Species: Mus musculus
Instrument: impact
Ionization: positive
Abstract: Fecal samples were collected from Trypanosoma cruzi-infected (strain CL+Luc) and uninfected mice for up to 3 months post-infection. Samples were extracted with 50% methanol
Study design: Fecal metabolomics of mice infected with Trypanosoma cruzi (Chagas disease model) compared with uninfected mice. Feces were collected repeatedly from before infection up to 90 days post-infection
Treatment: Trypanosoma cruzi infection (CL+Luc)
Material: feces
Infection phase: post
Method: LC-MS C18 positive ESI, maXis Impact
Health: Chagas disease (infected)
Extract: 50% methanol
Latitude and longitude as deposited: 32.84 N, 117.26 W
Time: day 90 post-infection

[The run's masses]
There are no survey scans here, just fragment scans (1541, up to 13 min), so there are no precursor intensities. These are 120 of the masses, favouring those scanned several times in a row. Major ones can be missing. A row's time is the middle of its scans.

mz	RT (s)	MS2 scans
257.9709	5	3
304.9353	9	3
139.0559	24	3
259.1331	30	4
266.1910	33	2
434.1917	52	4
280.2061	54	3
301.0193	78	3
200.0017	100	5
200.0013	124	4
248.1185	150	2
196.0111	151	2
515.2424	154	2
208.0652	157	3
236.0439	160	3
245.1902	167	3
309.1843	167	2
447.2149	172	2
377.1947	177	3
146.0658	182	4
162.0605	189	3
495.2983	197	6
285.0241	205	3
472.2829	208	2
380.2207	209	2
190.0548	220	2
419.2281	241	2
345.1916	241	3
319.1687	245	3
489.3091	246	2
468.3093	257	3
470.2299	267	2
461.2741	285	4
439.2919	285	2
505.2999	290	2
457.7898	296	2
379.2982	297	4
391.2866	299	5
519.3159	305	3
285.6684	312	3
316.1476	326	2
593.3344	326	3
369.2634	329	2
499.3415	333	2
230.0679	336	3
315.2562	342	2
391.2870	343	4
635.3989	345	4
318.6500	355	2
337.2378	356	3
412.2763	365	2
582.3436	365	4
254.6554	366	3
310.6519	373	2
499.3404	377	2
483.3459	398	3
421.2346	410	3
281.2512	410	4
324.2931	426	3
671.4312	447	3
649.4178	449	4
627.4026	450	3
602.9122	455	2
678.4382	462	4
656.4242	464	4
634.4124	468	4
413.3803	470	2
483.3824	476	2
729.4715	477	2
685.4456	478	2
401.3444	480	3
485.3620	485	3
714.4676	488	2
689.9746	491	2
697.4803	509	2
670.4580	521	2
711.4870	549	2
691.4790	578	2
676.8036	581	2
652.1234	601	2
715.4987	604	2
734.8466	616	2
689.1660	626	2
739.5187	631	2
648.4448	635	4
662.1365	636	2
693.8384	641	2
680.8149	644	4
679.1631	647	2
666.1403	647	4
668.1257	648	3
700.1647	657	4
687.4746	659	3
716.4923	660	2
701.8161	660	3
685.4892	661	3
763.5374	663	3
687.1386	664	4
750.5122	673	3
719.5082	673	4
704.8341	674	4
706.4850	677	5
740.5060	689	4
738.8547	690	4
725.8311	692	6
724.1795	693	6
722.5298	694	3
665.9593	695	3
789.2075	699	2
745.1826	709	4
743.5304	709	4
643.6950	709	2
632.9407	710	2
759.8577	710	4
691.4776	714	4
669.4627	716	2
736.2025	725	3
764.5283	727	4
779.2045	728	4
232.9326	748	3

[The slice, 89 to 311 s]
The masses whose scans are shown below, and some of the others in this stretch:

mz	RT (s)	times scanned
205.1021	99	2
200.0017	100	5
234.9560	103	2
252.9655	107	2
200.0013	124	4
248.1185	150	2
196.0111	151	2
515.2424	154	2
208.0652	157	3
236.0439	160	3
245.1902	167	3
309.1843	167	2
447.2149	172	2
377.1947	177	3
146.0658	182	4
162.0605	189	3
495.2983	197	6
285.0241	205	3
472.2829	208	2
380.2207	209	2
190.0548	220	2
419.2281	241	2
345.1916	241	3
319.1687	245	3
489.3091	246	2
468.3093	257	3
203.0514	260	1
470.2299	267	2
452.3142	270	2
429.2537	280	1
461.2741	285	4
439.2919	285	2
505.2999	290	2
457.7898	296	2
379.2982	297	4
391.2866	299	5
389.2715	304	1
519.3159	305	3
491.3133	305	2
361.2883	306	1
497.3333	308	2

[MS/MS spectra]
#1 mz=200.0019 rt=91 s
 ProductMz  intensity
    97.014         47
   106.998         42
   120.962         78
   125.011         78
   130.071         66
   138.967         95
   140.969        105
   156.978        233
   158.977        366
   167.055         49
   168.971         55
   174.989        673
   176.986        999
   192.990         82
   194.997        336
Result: Likely inorganic or metal-containing ion. Confidence 0.80.

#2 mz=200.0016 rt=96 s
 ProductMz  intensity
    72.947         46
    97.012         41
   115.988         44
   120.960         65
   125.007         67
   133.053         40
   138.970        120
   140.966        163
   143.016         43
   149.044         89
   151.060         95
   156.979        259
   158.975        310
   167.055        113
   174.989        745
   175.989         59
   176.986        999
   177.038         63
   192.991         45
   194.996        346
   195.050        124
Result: Likely inorganic or metal-containing ion. Confidence 0.80.

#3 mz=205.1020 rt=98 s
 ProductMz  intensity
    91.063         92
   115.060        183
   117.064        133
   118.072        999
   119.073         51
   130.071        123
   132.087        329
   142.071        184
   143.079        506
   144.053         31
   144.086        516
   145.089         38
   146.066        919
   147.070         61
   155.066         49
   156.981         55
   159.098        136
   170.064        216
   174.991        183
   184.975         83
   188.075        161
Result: Neutral losses: NH3 to 188.075, H2O + NH3 to 170.064, C2H5NO2 to 130.071. No formula scored well. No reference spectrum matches.

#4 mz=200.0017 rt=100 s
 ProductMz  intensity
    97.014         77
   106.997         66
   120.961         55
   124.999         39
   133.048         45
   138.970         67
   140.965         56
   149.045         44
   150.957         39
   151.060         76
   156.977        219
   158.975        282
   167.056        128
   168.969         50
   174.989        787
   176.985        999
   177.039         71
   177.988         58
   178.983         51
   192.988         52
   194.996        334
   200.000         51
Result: Likely inorganic or metal-containing ion. Confidence 0.80.

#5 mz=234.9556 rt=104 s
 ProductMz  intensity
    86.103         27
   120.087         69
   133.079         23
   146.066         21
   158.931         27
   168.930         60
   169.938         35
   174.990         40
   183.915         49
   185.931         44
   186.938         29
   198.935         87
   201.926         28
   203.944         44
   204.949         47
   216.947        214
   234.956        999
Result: Likely inorganic or metal-containing ion. Confidence 0.80.

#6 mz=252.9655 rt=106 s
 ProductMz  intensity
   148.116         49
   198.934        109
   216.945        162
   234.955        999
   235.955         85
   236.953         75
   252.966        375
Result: Likely inorganic or metal-containing ion. Confidence 0.80.

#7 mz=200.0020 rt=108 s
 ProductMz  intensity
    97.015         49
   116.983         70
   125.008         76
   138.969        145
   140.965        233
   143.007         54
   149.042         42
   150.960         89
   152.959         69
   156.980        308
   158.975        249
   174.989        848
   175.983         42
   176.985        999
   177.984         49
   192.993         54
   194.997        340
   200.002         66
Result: Likely inorganic or metal-containing ion. Confidence 0.80.

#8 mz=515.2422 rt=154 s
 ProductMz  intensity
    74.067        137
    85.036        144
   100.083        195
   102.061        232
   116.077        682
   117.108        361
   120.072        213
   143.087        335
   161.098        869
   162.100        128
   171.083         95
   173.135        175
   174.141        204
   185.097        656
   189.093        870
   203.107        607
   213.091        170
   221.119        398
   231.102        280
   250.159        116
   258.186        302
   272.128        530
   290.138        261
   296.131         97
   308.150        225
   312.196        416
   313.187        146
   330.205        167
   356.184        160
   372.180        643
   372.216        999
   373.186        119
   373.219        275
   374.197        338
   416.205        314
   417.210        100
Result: By mass alone: 143.087 C11H11+. Candidate ion formulas, none certain: C25H40O9P+, score 0.19. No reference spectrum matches.

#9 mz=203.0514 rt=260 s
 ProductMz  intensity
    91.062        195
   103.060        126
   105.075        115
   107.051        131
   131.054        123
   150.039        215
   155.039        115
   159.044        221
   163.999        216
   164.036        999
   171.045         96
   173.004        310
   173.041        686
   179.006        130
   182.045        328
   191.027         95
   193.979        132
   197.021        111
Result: Neutral losses: CH2O to 173.041, H3PO4 to 105.075. No formula scored well. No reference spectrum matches.

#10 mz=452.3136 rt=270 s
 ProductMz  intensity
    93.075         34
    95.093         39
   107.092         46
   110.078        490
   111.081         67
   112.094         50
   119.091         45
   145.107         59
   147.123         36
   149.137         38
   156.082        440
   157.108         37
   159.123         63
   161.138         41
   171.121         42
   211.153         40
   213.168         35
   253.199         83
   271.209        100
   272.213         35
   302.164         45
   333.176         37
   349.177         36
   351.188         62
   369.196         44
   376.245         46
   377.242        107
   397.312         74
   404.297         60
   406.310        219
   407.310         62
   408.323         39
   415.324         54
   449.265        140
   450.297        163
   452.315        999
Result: Composition C24H42N3O5+; not identified further. A better scan would help confirm this.

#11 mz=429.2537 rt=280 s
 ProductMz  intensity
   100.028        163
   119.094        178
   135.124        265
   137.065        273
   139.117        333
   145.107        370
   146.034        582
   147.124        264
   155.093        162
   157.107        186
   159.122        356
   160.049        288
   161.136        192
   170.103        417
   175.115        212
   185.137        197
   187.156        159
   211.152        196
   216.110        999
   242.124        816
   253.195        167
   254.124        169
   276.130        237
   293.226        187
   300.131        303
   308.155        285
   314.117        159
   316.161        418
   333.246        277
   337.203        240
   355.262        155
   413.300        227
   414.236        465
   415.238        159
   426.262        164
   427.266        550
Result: By mass alone: 170.103 C6H12N5O+, 147.124 C5H15N4O+. No formula scored well. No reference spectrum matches.

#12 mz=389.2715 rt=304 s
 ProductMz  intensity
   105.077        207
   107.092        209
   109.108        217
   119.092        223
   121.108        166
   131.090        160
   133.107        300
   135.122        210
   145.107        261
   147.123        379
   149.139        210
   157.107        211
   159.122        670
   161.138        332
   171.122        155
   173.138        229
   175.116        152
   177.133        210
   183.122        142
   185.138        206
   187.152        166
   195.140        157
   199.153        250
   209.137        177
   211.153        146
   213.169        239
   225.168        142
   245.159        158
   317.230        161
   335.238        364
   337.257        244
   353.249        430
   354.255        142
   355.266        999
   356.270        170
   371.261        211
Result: Composition C24H37O4+; not identified further. Much of the strong signal is not assigned to this ion.

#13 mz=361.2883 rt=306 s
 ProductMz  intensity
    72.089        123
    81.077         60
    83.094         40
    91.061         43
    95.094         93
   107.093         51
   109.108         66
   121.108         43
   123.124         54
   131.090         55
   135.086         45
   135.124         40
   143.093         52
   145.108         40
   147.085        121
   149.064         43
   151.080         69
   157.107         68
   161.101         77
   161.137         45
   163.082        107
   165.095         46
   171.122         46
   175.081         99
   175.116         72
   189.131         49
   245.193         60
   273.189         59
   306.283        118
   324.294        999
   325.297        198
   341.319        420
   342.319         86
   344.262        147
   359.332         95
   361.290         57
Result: Composition C22H37N2O2+; not identified further. A better scan would help confirm this. Much of the strong signal is not assigned to this ion.

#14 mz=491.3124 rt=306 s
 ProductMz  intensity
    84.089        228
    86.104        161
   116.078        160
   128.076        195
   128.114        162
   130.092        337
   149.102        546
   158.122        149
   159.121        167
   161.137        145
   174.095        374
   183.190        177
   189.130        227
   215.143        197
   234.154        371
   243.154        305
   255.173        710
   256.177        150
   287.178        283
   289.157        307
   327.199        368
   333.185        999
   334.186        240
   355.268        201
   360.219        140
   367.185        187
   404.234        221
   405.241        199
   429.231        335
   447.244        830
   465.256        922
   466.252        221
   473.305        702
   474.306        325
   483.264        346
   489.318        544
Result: Tentative composition C27H43N2O6+. A better scan would help confirm this.

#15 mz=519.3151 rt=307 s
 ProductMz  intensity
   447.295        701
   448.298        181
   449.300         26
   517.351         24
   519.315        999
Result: Ion C24H48NaO10+, likely [M+Na]+ of C24H48O10; structure open. Confidence 0.85. Likely class: Carboxylic acids and derivatives.
Chance of each structure for C24H48O10 [M+Na]+:
- CC(O)COC(C)COC(C)COC(C)COC(C)COC(C)COC(C)COCCC(=O)O 0.22
- CC(O)COC(C)COC(C)COC(C)COC(C)COC(C)COC(C)COC(C)C(=O)O (in silico) 0.04
- CCCCCCCOCCOCCOCCOCCOCCOCCOCCOCCC(=O)O 0.03
- CC(CO)OCC(C)OCC(C)OCC(C)OCC(C)OCC(C)OCC(C)OCCC(=O)O (in silico) 0.03
- not listed 0.68

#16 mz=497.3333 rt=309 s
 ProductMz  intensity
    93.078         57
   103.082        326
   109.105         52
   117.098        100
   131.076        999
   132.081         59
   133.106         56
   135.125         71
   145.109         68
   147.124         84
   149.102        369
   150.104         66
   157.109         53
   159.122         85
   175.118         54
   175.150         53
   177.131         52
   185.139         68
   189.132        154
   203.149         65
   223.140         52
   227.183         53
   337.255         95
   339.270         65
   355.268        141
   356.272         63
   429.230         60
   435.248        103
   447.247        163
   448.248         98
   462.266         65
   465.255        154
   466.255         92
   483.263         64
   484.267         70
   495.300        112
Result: Comes out with scan 15, and the two masses fit one molecule, C24H48O10, as [M+Na]+ there and [M+H]+ here. The ion is then C24H49O10+.

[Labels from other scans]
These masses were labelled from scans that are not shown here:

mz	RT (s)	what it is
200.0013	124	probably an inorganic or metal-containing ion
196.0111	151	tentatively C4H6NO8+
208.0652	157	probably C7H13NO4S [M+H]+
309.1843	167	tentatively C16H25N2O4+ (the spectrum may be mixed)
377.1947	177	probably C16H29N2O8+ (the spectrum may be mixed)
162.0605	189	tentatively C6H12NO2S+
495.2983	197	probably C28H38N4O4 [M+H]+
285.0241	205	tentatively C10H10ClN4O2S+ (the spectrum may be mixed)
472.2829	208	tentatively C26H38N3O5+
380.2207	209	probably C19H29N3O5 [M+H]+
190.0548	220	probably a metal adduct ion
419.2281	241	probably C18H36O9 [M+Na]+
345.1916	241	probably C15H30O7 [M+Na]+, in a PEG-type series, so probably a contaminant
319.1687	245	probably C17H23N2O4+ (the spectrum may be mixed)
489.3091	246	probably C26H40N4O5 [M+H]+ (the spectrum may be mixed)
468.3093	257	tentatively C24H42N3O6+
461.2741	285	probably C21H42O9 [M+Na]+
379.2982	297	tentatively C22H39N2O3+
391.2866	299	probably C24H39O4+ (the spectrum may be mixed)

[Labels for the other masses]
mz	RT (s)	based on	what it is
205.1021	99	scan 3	not assigned
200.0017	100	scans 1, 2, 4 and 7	probably an inorganic or metal-containing ion
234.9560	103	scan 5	probably an inorganic or metal-containing ion
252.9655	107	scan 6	probably an inorganic or metal-containing ion
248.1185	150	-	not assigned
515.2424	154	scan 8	not assigned
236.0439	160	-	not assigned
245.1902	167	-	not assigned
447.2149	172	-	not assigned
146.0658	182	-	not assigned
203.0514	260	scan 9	not assigned
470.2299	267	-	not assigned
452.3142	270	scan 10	probably C24H42N3O5+
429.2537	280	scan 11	not assigned
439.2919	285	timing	probably [M+H]+ of the molecule that gives 461.2741 (C21H42O9)
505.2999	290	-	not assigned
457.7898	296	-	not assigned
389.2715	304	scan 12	probably C24H37O4+ (the spectrum may be mixed)
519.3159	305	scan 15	probably C24H48O10 [M+Na]+
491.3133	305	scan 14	tentatively C27H43N2O6+
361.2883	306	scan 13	probably C22H37N2O2+ (the spectrum may be mixed)
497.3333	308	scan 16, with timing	probably [M+H]+ of the molecule that gives 519.3159 (C24H48O10)

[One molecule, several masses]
- At 285 s, 2 masses probably come from one molecule, C21H42O9: 461.2741 [M+Na]+ and 439.2919 [M+H]+.
- At 305 s, 2 masses probably come from one molecule, C24H48O10: 519.3159 [M+Na]+ and 497.3333 [M+H]+.